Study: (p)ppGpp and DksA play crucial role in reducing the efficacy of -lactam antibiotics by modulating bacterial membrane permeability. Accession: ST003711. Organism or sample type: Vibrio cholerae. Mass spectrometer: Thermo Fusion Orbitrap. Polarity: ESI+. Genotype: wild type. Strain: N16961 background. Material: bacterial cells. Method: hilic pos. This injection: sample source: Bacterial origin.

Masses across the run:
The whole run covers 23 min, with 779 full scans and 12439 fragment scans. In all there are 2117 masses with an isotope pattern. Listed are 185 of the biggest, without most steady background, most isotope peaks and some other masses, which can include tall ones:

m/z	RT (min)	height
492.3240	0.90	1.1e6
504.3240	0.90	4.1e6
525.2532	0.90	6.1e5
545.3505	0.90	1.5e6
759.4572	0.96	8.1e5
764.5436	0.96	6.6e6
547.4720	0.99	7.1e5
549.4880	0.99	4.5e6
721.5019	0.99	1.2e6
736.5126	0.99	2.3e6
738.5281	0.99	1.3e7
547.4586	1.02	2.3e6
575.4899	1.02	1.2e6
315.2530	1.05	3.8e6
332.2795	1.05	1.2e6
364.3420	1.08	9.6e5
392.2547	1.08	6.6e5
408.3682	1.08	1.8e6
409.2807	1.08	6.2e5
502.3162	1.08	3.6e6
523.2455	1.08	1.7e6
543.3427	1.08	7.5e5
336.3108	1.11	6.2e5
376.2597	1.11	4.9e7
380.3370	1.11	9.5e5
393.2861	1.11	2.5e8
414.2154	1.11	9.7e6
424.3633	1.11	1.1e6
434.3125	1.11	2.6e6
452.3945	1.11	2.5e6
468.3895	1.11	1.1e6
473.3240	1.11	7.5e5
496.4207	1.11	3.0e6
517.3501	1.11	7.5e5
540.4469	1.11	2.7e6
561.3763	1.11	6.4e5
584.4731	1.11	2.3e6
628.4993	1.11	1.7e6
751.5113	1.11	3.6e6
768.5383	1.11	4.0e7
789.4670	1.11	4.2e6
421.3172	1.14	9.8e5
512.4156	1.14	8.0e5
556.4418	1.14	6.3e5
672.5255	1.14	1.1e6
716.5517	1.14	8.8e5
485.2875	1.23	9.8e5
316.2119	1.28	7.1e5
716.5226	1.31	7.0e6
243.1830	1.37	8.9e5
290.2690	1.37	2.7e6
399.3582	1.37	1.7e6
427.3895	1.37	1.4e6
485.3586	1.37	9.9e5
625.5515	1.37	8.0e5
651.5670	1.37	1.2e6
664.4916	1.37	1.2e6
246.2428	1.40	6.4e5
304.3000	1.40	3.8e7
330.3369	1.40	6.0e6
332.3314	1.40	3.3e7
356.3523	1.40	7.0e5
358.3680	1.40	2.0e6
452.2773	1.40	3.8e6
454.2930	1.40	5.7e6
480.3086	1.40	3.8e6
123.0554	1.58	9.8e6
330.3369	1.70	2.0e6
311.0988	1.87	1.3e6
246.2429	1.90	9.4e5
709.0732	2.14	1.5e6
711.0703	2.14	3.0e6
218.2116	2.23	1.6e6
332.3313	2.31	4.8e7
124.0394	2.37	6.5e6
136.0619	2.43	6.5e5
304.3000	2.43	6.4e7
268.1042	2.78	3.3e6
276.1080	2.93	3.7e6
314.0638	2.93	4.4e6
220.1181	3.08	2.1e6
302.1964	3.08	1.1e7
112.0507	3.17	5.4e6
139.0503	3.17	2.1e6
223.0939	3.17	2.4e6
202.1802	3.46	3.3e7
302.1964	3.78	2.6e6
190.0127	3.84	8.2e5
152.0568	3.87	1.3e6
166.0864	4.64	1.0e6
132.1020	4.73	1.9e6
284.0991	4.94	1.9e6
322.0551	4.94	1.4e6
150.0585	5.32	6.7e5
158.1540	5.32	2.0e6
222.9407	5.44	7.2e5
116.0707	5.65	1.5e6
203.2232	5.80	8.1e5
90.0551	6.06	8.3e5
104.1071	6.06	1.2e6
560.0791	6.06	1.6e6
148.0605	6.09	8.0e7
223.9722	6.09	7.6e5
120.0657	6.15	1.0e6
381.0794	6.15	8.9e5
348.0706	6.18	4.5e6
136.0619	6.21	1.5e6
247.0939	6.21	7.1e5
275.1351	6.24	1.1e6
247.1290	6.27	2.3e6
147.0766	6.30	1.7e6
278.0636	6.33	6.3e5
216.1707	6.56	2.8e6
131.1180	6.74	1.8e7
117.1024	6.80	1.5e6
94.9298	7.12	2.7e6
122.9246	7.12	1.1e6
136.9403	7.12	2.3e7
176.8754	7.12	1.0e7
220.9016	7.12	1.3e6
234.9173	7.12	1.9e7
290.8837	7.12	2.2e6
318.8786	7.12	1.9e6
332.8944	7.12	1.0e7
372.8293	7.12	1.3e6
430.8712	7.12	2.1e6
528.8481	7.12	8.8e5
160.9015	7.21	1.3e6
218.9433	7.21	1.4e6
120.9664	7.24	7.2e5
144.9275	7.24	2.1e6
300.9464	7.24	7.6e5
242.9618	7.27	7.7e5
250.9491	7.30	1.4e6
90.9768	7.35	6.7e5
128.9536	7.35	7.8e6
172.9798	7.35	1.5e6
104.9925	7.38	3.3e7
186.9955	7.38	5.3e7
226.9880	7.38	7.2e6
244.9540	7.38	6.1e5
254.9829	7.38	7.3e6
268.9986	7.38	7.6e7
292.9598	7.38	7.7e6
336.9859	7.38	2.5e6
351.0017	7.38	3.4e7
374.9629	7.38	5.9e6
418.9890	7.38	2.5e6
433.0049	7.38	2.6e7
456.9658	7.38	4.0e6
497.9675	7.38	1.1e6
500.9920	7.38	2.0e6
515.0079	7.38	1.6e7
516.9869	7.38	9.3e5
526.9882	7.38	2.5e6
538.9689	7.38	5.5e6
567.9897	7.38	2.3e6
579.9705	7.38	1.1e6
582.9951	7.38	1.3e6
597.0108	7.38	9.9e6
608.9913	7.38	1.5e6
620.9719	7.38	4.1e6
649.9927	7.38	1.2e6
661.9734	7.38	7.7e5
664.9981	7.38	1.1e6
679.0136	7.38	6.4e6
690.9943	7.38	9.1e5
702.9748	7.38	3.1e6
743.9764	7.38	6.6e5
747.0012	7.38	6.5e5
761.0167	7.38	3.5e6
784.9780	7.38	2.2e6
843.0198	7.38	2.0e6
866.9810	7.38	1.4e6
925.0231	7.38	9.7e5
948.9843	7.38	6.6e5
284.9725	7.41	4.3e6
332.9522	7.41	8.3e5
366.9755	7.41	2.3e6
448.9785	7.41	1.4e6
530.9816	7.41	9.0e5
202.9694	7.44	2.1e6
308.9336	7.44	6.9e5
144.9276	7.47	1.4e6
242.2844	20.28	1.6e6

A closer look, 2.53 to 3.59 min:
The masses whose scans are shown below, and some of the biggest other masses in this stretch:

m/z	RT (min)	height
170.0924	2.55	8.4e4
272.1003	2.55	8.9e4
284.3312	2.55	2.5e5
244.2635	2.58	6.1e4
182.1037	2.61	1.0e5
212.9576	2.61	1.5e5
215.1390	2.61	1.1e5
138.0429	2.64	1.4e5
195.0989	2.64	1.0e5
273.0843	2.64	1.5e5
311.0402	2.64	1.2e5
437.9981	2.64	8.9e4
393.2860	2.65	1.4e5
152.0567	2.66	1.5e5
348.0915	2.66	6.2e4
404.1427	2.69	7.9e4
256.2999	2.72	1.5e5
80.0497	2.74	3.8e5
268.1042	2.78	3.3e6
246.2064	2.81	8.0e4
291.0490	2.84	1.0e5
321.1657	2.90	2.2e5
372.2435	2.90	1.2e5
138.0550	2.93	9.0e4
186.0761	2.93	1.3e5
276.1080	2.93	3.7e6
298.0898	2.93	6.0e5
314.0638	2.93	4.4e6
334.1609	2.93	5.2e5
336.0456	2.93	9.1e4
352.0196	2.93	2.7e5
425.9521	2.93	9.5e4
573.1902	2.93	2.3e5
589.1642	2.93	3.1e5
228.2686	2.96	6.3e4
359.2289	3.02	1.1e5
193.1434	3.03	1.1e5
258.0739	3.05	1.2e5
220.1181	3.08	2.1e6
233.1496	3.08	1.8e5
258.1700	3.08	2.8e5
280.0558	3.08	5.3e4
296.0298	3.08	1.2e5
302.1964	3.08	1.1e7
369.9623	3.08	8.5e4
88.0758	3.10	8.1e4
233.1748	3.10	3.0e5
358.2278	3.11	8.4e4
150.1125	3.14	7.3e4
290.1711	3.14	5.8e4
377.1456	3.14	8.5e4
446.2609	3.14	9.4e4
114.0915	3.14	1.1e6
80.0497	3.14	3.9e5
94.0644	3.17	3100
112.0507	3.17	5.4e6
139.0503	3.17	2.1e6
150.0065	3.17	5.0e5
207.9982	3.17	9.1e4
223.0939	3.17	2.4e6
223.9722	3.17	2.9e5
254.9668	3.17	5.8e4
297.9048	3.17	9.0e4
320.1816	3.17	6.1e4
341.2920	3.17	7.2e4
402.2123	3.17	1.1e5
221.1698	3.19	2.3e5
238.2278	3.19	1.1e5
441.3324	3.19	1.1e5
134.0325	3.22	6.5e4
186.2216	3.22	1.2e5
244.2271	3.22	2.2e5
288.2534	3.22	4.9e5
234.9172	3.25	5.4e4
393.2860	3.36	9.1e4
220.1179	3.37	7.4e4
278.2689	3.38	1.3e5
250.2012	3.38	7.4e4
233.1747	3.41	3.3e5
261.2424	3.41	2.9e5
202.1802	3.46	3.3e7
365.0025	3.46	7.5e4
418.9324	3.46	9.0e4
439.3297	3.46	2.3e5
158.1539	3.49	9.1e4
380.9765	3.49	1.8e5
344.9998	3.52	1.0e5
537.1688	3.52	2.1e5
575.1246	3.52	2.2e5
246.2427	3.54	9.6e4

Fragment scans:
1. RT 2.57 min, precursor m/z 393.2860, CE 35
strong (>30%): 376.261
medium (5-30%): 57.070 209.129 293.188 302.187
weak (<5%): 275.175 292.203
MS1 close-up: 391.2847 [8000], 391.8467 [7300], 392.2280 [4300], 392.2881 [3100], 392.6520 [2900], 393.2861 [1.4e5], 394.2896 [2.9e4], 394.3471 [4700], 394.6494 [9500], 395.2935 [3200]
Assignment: Tentatively CC(C)(C)C(=O)Nc1cc(NC(=O)C(C)(C)C)cc(NC(=O)C(C)(C)C)c1 (C21H33N3O3, [M+NH4]+). (p = 0.65).
Peak formulas, by exact mass:
376.261 C21H34N3O3+ (NH3 lost)
293.188 C16H25N2O3+ (C5H12N2 lost)
292.203 C16H26N3O2+ (C5H11NO lost)
209.129 C11H17N2O2+ (C10H20N2O lost)
57.070 C4H9+
Ranked candidates for C21H33N3O3 [M+NH4]+:
CC(C)(C)C(=O)Nc1cc(NC(=O)C(C)(C)C)cc(NC(=O)C(C)(C)C)c1 0.65
N-[3,5-bis(2-methylbutanoylamino)phenyl]-2-methylbutanamide, CCC(C)C(=O)Nc1cc(NC(=O)C(C)CC)cc(NC(=O)C(C)CC)c1 0.05
other 0.30

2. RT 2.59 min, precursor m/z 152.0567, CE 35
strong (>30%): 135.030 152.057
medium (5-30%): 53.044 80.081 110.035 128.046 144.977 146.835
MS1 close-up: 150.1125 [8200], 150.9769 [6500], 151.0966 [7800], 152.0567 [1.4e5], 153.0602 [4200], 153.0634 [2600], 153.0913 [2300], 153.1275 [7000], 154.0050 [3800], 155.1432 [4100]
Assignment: Composition C5H6N5O+; not identified further. (p = 1.00).
Peak formulas, by exact mass:
152.057 precursor
135.030 C5H3N4O+ (NH3 lost)
110.035 C4H4N3O+ (CH2N2 lost)

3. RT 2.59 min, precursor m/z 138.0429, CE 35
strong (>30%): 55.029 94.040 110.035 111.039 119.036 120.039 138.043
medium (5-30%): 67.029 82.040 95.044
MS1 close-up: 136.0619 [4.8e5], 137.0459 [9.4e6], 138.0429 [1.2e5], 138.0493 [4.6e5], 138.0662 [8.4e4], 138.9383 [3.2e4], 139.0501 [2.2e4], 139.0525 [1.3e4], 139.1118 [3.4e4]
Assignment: By mass alone: 110.035 C4H4N3O+, 94.040 C4H4N3+, 82.040 C3H4N3+, 67.029 C3H3N2+, 55.029 C2H3N2+. The spectrum may be mixed.

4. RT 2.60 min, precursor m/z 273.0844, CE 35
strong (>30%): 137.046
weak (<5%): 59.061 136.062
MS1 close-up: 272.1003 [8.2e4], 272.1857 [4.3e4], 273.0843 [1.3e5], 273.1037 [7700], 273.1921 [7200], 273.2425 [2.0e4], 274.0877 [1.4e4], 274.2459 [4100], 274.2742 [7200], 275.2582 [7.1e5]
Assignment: Best ion formula, uncertain: C10H9N8O2+. (p = 0.89).
Peak formulas, by exact mass:
137.046 C5H5N4O+ (C5H4N4O lost)
136.062 C5H6N5+ (C5H3N3O2 lost)

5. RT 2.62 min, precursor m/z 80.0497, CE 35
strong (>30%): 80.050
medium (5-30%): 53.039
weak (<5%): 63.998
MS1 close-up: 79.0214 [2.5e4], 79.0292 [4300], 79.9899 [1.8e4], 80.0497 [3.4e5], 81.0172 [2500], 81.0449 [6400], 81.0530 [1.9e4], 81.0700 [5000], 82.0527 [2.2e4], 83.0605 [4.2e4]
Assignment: Composition C5H6N+; not identified further. May be an in-source fragment. (p = 0.98).
Peak formulas, by exact mass:
80.050 precursor
53.039 C4H5+ (HCN lost)

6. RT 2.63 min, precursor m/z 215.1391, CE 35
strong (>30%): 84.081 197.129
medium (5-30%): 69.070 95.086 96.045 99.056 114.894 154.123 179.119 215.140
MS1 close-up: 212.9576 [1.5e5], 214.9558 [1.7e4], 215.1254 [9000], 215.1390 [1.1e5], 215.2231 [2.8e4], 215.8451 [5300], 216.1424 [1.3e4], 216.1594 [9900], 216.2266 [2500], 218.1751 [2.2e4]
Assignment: C10H18N2O3, [M+H]+: Dethiobiotin or an isomer (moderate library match). CC1NC(=O)NC1CCCCCC(=O)O.
Peak formulas, by exact mass:
215.140 precursor
197.129 C10H17N2O2+ (H2O lost)
179.119 C10H15N2O+ (2 H2O lost)
154.123 C9H16NO+ (CH3NO2 lost)
99.056 C4H7N2O+ (C6H12O2 lost)
95.086 C7H11+ (C3H8N2O3 lost)
69.070 C5H9+ (C5H10N2O3 lost)

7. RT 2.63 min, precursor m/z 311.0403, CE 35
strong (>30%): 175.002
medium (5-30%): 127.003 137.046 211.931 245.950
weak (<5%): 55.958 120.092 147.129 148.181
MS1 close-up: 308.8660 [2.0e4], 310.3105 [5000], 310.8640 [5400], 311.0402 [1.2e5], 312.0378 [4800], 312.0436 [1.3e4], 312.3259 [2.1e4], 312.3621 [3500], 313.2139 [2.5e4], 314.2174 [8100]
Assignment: Best ion formula, uncertain: C10H8KN8O2+. This ion alone may not settle the call. (p = 0.87).
Peak formulas, by exact mass:
175.002 C5H4KN4O+ (C5H4N4O lost)
137.046 C5H5N4O+ (C5H3KN4O lost)

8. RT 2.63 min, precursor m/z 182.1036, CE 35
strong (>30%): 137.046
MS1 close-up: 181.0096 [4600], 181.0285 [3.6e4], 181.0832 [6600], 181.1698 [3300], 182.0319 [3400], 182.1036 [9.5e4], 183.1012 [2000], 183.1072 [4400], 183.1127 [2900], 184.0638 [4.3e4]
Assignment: Best ion formula, uncertain: C7H12N5O+. (p = 0.68).
Peak formulas, by exact mass:
137.046 C5H5N4O+ (C2H7N lost)

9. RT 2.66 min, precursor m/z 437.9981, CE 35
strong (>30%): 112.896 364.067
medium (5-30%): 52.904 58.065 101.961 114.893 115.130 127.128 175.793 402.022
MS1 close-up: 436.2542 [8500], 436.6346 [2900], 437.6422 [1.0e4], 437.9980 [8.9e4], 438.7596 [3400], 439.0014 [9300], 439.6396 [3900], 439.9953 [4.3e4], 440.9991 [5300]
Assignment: Neutral losses: HCl to 402.022. By mass alone: 58.065 C3H8N+.

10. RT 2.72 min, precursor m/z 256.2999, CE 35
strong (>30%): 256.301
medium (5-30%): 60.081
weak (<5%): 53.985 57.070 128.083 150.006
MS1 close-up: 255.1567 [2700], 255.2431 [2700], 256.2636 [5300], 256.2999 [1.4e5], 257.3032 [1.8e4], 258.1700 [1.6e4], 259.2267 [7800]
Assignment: Composition C17H38N+; not identified further. (p = 1.00).
Peak formulas, by exact mass:
256.301 precursor
60.081 C3H10N+ (C14H28 lost)
57.070 C4H9+ (C13H29N lost)

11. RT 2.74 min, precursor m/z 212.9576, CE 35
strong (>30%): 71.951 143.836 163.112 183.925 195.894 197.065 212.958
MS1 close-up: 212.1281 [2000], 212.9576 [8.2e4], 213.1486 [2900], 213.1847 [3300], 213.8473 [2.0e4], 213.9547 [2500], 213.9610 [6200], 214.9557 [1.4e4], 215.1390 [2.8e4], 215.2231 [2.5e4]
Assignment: Likely inorganic or metal-containing ion. (p = 0.65)

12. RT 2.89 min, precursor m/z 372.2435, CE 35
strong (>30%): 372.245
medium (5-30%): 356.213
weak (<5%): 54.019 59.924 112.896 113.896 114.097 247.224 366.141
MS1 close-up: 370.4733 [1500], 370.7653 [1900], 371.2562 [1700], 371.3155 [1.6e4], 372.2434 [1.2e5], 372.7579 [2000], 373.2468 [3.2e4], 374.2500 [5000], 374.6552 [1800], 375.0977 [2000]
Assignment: Tentatively Gentian violet cation, CN(C)c1ccc(C(=C2C=CC(=[N+](C)C)C=C2)c2ccc(N(C)C)cc2)cc1 (C25H30N3, [M]+). (p = 0.65).
Peak formulas, by exact mass:
372.245 precursor
356.213 C24H26N3+ (CH4 lost)
Ranked candidates for C25H30N3 [M]+:
Gentian violet cation, CN(C)c1ccc(C(=C2C=CC(=[N+](C)C)C=C2)c2ccc(N(C)C)cc2)cc1 0.65
other 0.35

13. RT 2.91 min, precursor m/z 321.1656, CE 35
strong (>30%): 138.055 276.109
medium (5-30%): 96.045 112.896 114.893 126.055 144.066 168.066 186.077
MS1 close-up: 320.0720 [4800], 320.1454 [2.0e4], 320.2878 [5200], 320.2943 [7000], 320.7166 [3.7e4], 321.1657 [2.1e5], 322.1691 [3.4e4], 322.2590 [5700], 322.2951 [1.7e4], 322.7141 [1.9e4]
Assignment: Composition C13H25N2O7+; not identified further. (p = 1.00). Likely class: Organooxygen compounds.
Peak formulas, by exact mass:
276.109 C11H18NO7+ (C2H7N lost)
186.077 C8H12NO4+ (C5H13NO3 lost)
168.066 C8H10NO3+
144.066 C6H10NO3+ (C7H15NO4 lost)
138.055 C7H8NO2+
126.055 C6H8NO2+ (C7H17NO5 lost)
96.045 C5H6NO+

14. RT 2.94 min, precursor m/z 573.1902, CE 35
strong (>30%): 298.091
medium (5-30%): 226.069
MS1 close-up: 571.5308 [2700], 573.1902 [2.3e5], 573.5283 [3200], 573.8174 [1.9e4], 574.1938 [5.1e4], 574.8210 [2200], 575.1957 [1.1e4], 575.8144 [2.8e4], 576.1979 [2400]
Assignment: C22H34N2NaO14+; most likely C11H17NO7 as [2M+Na]+. No structure assigned. This ion alone may not settle the call. (p = 0.92).
Peak formulas, by exact mass:
298.091 C11H17NNaO7+
226.069 C8H13NNaO5+

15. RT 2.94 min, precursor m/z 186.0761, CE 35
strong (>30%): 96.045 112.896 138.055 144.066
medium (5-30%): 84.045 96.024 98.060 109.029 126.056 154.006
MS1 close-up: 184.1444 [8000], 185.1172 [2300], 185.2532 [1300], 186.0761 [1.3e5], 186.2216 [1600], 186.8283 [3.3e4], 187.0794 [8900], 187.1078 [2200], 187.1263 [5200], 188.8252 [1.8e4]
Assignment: Comes out with scan 13, whose fragments include this mass, so it may be a piece formed before the scan. From this scan alone: Composition C8H12NO4+; not identified further. (p = 1.00).
Peak formulas, by exact mass:
144.066 C6H10NO3+ (C2H2O lost)
138.055 C7H8NO2+ (CH4O2 lost)
126.056 C6H8NO2+ (C2H4O2 lost)
109.029 C6H5O2+ (C2H7NO2 lost)
98.060 C5H8NO+ (C3H4O3 lost)
96.045 C5H6NO+ (C3H6O3 lost)
84.045 C4H6NO+ (C4H6O3 lost)

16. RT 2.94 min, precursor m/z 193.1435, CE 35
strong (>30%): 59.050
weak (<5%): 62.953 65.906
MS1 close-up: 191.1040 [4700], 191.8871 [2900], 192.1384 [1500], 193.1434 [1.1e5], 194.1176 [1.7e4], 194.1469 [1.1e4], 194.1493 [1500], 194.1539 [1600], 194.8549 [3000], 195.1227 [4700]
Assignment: Composition C9H21O4+; not identified further. (p = 0.97).
Peak formulas, by exact mass:
59.050 C3H7O+ (C6H14O3 lost)

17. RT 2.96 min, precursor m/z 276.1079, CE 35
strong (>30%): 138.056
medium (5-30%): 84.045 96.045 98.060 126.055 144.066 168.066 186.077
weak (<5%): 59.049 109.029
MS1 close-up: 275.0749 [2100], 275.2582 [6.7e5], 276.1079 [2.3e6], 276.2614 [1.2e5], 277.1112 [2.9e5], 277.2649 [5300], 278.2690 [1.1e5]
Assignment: Appears at about the same time as scan 14, and together they fit one molecule, C11H17NO7, as [2M+Na]+ there and [M+H]+ here. That would make the ion C11H18NO7+.
Peak formulas, by exact mass:
186.077 C8H12NO4+ (C3H6O3 lost)
168.066 C8H10NO3+ (C3H8O4 lost)
144.066 C6H10NO3+ (C5H8O4 lost)
138.056 C7H8NO2+ (C4H10O5 lost)
126.055 C6H8NO2+ (C5H10O5 lost)
109.029 C6H5O2+ (C5H13NO5 lost)
98.060 C5H8NO+ (C6H10O6 lost)
96.045 C5H6NO+ (C6H12O6 lost)
84.045 C4H6NO+ (C7H12O6 lost)
59.049 C3H7O+

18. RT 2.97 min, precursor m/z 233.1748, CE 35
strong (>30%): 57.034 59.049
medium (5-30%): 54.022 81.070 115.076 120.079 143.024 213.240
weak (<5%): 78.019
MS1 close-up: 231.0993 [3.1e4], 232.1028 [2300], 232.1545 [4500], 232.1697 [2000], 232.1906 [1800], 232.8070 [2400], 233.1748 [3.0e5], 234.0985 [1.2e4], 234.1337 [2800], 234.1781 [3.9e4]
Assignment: Composition C12H25O4+; not identified further. (p = 0.98).
Peak formulas, by exact mass:
115.076 C6H11O2+ (C6H14O2 lost)
81.070 C6H9+
59.049 C3H7O+ (C9H18O3 lost)
57.034 C3H5O+ (C9H20O3 lost)
Ranked candidates:
C=CCOCC(C)OCC(C)OCC(C)O as [M+H]+ 0.05
Tetrapropylene glycol, CC(O)COC(C)COC(C)COC(C)CO as [M+H-H2O]+ 0.05
other 0.90

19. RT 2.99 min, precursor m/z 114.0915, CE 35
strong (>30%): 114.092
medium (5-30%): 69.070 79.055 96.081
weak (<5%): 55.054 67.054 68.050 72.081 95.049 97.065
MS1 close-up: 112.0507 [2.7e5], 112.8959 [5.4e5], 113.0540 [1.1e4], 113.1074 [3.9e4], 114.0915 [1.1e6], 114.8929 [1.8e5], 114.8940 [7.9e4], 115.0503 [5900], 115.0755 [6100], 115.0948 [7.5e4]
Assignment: Composition C6H12NO+; not identified further. (p = 1.00).
Peak formulas, by exact mass:
114.092 precursor
97.065 C6H9O+ (NH3 lost)
96.081 C6H10N+ (H2O lost)
79.055 C6H7+ (H2O + NH3 lost)
72.081 C4H10N+ (C2H2O lost)
69.070 C5H9+ (CH3NO lost)
68.050 C4H6N+ (C2H6O lost)
67.054 C5H7+ (CH5NO lost)
55.054 C4H7+ (C2H5NO lost)

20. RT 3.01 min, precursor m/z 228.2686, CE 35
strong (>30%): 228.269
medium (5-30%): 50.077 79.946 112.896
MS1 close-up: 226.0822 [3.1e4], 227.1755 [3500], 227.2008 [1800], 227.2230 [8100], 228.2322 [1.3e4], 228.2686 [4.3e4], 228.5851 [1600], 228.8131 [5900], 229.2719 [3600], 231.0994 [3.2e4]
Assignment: Best ion formula, uncertain: C15H34N+.

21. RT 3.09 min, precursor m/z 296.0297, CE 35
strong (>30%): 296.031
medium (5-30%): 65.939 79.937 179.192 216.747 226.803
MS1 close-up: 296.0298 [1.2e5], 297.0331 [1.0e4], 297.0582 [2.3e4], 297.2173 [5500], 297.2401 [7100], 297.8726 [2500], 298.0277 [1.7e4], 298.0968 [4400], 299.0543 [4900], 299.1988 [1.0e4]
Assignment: Likely inorganic or metal-containing ion. (p = 0.65)

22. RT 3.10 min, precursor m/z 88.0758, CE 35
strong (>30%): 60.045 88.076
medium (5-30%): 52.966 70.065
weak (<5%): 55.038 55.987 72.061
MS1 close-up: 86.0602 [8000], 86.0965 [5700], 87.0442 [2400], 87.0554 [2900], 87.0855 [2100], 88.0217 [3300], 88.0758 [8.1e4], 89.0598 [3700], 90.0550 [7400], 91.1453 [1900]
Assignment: C4H10NO+; most likely C4H9NO as [M+H]+. No structure assigned. (p = 0.97).
Peak formulas, by exact mass:
88.076 precursor
70.065 C4H8N+ (H2O lost)
60.045 C2H6NO+ (C2H4 lost)

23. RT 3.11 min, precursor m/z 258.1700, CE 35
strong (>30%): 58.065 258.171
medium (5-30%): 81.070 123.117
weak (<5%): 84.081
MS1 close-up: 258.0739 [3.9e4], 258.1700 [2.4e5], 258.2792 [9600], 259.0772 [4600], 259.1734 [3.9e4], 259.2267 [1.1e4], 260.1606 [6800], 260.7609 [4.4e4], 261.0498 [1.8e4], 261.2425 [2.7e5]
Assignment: Composition C13H24NO4+; not identified further. (p = 1.00).
Peak formulas, by exact mass:
258.171 precursor
123.117 C9H15+ (C4H9NO4 lost)
84.081 C5H10N+ (C8H14O4 lost)
81.070 C6H9+ (C7H15NO4 lost)
58.065 C3H8N+

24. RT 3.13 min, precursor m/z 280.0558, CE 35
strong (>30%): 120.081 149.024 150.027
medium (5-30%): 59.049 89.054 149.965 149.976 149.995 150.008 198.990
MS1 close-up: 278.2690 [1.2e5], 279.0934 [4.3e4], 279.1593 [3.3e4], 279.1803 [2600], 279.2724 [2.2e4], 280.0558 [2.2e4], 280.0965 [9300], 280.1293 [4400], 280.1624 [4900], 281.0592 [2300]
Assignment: By mass alone: 59.049 C3H7O+.

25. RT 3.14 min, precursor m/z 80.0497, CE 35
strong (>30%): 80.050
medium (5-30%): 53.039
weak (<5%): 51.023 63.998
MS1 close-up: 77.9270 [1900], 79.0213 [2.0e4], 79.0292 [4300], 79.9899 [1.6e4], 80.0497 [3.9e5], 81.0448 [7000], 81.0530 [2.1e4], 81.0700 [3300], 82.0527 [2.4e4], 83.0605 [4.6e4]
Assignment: Composition C5H6N+; not identified further. May be an in-source fragment. (p = 1.00).
Peak formulas, by exact mass:
80.050 precursor
53.039 C4H5+ (HCN lost)
51.023 C4H3+ (CH3N lost)

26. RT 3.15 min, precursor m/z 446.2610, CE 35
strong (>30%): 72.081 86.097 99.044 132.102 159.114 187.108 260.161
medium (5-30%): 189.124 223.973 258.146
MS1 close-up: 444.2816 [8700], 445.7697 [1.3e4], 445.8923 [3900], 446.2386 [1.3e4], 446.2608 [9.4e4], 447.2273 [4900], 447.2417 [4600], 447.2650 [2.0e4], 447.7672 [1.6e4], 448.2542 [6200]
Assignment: C19H36N5O7+; most likely C19H35N5O7 as [M+H]+. No structure assigned. (p = 0.93).
Peak formulas, by exact mass:
260.161 C11H22N3O4+ (C8H14N2O3 lost)
258.146 C11H20N3O4+ (C8H16N2O3 lost)
189.124 C8H17N2O3+
187.108 C8H15N2O3+
159.114 C7H15N2O2+
132.102 C6H14NO2+
99.044 C5H7O2+
86.097 C5H12N+
72.081 C4H10N+

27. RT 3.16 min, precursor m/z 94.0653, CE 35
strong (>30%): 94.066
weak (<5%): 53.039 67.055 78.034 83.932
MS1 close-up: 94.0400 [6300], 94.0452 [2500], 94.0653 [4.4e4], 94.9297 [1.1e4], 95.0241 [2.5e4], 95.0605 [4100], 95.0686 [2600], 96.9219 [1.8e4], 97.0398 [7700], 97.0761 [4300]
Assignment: Composition C6H8N+; not identified further. (p = 1.00).
Peak formulas, by exact mass:
94.066 precursor
78.034 C5H4N+ (CH4 lost)
67.055 C5H7+ (HCN lost)
53.039 C4H5+ (C2H3N lost)

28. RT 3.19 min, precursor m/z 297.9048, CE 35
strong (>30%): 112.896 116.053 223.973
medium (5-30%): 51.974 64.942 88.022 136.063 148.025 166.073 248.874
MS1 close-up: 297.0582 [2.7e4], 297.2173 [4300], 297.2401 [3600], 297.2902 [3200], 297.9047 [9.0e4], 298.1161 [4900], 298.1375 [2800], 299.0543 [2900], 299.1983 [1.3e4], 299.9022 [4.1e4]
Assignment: No annotation.

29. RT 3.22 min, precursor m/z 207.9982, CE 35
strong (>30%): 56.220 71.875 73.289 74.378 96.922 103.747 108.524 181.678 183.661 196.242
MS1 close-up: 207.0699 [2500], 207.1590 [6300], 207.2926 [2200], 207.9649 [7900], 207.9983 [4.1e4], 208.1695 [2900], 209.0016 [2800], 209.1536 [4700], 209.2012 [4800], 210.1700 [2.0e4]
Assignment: Best ion formula, uncertain: C3H8NNaO6P+. Some main peaks are unassigned, so the spectrum may be mixed.

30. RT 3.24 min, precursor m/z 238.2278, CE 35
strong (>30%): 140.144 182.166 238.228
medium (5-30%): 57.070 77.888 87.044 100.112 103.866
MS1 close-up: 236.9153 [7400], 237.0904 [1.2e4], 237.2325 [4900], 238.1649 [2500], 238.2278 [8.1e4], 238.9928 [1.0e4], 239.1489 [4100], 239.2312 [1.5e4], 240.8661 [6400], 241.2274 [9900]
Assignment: C14H28N3+; most likely C14H27N3 as [M+H]+. No structure assigned. (p = 0.70).
Peak formulas, by exact mass:
238.228 precursor
182.166 C10H20N3+ (C4H8 lost)
140.144 C9H18N+ (C5H10N2 lost)
100.112 C6H14N+ (C8H14N2 lost)
57.070 C4H9+ (C10H19N3 lost)

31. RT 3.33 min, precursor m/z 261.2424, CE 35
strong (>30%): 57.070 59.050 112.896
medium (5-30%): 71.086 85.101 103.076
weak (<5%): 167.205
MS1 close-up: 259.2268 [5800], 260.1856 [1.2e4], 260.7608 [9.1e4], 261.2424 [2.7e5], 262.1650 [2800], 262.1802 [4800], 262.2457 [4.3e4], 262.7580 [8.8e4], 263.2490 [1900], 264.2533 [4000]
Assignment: C15H33O3+; most likely C15H32O3 as [M+H]+. No structure assigned. (p = 0.96).
Peak formulas, by exact mass:
103.076 C5H11O2+ (C10H22O lost)
85.101 C6H13+ (C9H20O3 lost)
71.086 C5H11+ (C10H22O3 lost)
59.050 C3H7O+
57.070 C4H9+
Ranked candidates for C15H32O3 [M+H]+:
1-[2-(2-methoxyethoxy)ethoxy]decane, CCCCCCCCCCOCCOCCOC 0.45
other 0.55

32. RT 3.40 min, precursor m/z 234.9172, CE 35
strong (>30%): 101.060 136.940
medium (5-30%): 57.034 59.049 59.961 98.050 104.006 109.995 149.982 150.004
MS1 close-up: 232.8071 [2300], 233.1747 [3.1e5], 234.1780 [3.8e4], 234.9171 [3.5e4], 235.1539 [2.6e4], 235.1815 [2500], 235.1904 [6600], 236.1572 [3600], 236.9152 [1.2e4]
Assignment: Neutral losses: H3PO4 to 136.940. The spectrum may be mixed.

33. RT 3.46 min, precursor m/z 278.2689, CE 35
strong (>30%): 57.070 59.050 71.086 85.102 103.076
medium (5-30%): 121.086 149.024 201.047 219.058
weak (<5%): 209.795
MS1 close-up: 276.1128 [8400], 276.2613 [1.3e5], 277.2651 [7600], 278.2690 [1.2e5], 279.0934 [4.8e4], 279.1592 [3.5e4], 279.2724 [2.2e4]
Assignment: [M+NH4]+ of C15H32O3; a weak lead is 1-[2-(2-methoxyethoxy)ethoxy]decane, CCCCCCCCCCOCCOCCOC or something close to it. (p = 0.52). Likely class: Organooxygen compounds.
Peak formulas, by exact mass:
121.086 C5H13O3+ (C10H23N lost)
103.076 C5H11O2+
85.102 C6H13+
71.086 C5H11+
59.050 C3H7O+
57.070 C4H9+

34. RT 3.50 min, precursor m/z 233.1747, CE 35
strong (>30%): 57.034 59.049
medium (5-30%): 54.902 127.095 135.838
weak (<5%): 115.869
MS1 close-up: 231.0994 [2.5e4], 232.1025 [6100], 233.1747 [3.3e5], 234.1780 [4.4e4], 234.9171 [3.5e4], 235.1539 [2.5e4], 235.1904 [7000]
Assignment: Best ion formula, uncertain: C12H25O4+. (p = 0.90).
Peak formulas, by exact mass:
59.049 C3H7O+ (C9H18O3 lost)
57.034 C3H5O+ (C9H20O3 lost)
Ranked candidates:
Tetrapropylene glycol, CC(O)COC(C)COC(C)COC(C)CO as [M+H-H2O]+ 0.06
3-[3-(3-prop-2-enoxypropoxy)propoxy]propan-1-ol, C=CCOCCCOCCCOCCCO as [M+H]+ 0.04
CC=COC(C)COCC(C)OCC(C)O as [M+H]+ (in silico) 0.03
other 0.87

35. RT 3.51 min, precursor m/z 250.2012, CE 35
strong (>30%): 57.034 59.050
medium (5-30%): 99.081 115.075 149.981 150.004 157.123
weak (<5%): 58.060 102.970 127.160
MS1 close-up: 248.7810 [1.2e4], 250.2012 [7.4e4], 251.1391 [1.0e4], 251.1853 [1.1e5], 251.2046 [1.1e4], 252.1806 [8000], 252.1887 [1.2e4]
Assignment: Best ion formula, uncertain: C12H28NO4+. (p = 0.67).
Peak formulas, by exact mass:
157.123 C9H17O2+
115.075 C6H11O2+
99.081 C6H11O+
59.050 C3H7O+ (C9H21NO3 lost)
57.034 C3H5O+
Ranked candidates for C12H24O4 [M+NH4]+:
C=CCOCC(C)OCC(C)OCC(C)O 0.31
2-[2-(2-prop-2-enoxypropoxy)propoxy]propan-1-ol, C=CCOC(C)COC(C)COC(C)CO 0.05
other 0.64

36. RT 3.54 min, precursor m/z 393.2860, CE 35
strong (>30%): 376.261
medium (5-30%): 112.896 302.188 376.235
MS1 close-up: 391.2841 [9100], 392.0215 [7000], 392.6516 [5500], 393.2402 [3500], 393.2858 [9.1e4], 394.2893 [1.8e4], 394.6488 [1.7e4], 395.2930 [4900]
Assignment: [M+NH4]+ of C21H33N3O3; a weak lead is CC(C)(C)C(=O)Nc1cc(NC(=O)C(C)(C)C)cc(NC(=O)C(C)(C)C)c1 or something close to it. (p = 0.51). Likely class: Benzene and substituted derivatives.
Peak formulas, by exact mass:
376.261 C21H34N3O3+ (NH3 lost)
Ranked candidates for C21H33N3O3 [M+NH4]+:
CC(C)(C)C(=O)Nc1cc(NC(=O)C(C)(C)C)cc(NC(=O)C(C)(C)C)c1 0.36
other 0.64

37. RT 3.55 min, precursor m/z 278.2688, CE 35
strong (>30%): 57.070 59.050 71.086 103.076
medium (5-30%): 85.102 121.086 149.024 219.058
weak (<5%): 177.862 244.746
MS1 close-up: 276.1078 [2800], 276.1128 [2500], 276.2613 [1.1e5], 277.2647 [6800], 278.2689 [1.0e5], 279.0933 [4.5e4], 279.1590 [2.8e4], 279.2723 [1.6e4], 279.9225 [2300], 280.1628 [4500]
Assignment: [M+NH4]+ of C15H32O3; a weak lead is 1-[2-(2-methoxyethoxy)ethoxy]decane, CCCCCCCCCCOCCOCCOC or something close to it. (p = 0.52).
Peak formulas, by exact mass:
121.086 C5H13O3+ (C10H23N lost)
103.076 C5H11O2+
85.102 C6H13+
71.086 C5H11+
59.050 C3H7O+
57.070 C4H9+

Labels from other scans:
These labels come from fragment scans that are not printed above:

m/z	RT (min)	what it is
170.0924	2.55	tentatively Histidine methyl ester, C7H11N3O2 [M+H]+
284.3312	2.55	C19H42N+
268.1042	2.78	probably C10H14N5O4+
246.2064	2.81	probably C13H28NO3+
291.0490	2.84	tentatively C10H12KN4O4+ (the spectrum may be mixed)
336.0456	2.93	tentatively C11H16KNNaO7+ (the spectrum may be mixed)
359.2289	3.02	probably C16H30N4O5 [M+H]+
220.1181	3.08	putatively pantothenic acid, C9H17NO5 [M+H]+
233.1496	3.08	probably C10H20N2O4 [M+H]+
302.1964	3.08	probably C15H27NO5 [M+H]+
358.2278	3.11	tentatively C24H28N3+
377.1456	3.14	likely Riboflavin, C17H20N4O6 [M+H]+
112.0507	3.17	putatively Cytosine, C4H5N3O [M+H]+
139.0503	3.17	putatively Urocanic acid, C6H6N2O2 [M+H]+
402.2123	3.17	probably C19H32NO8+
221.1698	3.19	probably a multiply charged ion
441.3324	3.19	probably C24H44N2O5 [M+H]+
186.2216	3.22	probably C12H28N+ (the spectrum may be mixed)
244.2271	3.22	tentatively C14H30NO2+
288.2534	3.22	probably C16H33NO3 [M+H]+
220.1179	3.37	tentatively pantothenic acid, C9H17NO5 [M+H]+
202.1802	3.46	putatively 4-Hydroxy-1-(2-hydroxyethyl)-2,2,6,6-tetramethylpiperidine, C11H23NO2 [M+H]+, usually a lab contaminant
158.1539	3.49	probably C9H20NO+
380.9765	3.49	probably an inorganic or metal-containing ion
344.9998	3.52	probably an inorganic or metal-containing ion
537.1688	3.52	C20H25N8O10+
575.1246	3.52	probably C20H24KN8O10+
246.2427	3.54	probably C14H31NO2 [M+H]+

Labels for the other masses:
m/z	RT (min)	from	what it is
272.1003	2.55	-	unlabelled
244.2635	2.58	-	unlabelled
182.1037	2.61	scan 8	tentatively C7H12N5O+
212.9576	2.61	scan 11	probably an inorganic or metal-containing ion
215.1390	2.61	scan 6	tentatively Dethiobiotin or an isomer, C10H18N2O3 [M+H]+
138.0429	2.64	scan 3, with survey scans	probably an isotope peak of 137.0459
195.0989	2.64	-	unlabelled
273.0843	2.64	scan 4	tentatively C10H9N8O2+
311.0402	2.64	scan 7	tentatively C10H8KN8O2+
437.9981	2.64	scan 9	unlabelled
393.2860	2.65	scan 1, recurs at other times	tentatively CC(C)(C)C(=O)Nc1cc(NC(=O)C(C)(C)C)cc(NC(=O)C(C)(C)C)c1, C21H33N3O3 [M+NH4]+, usually a lab contaminant (perhaps background, or a peak's tail)
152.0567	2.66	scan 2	C5H6N5O+
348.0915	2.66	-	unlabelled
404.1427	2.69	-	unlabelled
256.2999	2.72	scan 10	C17H38N+
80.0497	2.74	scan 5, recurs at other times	C5H6N+ (perhaps background, or a peak's tail)
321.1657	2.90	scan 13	C13H25N2O7+
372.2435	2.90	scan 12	tentatively Gentian violet cation, C25H30N3 [M]+, usually a lab contaminant
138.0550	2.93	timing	probably an in-source fragment of the molecule that gives 321.1657 (C13H25N2O7+)
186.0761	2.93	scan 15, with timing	C8H12NO4+, probably an in-source fragment of the molecule that gives 321.1657 (C13H25N2O7+)
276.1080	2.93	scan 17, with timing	probably [M+H]+ of the molecule that gives 573.1902 (C11H17NO7)
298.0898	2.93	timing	probably [M+Na]+ of the molecule that gives 573.1902 (C11H17NO7)
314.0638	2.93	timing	probably [M+K]+ of the molecule that gives 573.1902 (C11H17NO7)
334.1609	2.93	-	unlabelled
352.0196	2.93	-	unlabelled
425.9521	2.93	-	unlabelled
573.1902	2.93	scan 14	probably C11H17NO7 [2M+Na]+
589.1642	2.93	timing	probably [2M+K]+ of the molecule that gives 573.1902 (C11H17NO7)
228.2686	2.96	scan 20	tentatively C15H34N+
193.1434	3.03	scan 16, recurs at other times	C9H21O4+ (perhaps background, or a peak's tail)
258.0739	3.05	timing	probably [M+K]+ of the molecule that gives 220.1181 (putatively pantothenic acid)
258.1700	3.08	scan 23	C13H24NO4+
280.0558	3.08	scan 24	unlabelled
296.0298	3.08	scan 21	probably an inorganic or metal-containing ion
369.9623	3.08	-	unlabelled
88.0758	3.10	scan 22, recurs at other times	probably C4H9NO [M+H]+ (perhaps background, or a peak's tail)
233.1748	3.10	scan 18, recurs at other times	C12H25O4+ (perhaps background, or a peak's tail)
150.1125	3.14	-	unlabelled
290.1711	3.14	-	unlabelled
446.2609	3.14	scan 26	probably C19H35N5O7 [M+H]+
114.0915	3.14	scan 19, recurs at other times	C6H12NO+ (perhaps background, or a peak's tail)
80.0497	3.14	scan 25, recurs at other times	C5H6N+ (perhaps background, or a peak's tail)
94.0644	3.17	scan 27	C6H8N+
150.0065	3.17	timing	probably [M+K]+ of the molecule that gives 112.0507 (putatively Cytosine)
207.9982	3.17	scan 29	tentatively C3H8NNaO6P+ (the spectrum may be mixed)
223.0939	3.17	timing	probably [2M+H]+ of the molecule that gives 112.0507 (putatively Cytosine)
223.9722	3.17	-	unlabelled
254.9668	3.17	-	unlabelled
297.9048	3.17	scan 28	unlabelled
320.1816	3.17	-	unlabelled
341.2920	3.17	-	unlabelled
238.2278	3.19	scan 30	probably C14H27N3 [M+H]+
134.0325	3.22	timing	probably [M+Na]+ of the molecule that gives 112.0507 (putatively Cytosine)
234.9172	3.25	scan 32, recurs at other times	unlabelled (perhaps background, or a peak's tail)
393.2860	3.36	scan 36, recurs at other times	tentatively CC(C)(C)C(=O)Nc1cc(NC(=O)C(C)(C)C)cc(NC(=O)C(C)(C)C)c1 or an isomer, C21H33N3O3 [M+NH4]+, usually a lab contaminant (perhaps background, or a peak's tail)
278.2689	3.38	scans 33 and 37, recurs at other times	tentatively 1-[2-(2-methoxyethoxy)ethoxy]decane or an isomer, C15H32O3 [M+NH4]+, usually a lab contaminant (perhaps background, or a peak's tail)
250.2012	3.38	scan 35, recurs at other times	tentatively C12H28NO4+ (perhaps background, or a peak's tail)
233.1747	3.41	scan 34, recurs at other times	tentatively C12H25O4+ (perhaps background, or a peak's tail)
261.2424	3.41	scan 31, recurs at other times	probably C15H32O3 [M+H]+ (perhaps background, or a peak's tail)
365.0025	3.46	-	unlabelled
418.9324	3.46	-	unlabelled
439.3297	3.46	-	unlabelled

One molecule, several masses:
- At 2.93 min, 5 masses probably come from one molecule, C11H17NO7: 573.1902 [2M+Na]+, 276.1080 [M+H]+, 298.0898 [M+Na]+, 314.0638 [M+K]+ and 589.1642 [2M+K]+.
- At 3.08 min, 2 masses probably come from one molecule, putatively pantothenic acid (C9H17NO5): 220.1181 [M+H]+ and 258.0739 [M+K]+.
- At 3.17 min, 4 masses probably come from one molecule, putatively Cytosine (C4H5N3O): 112.0507 [M+H]+, 134.0325 [M+Na]+, 150.0065 [M+K]+ and 223.0939 [2M+H]+.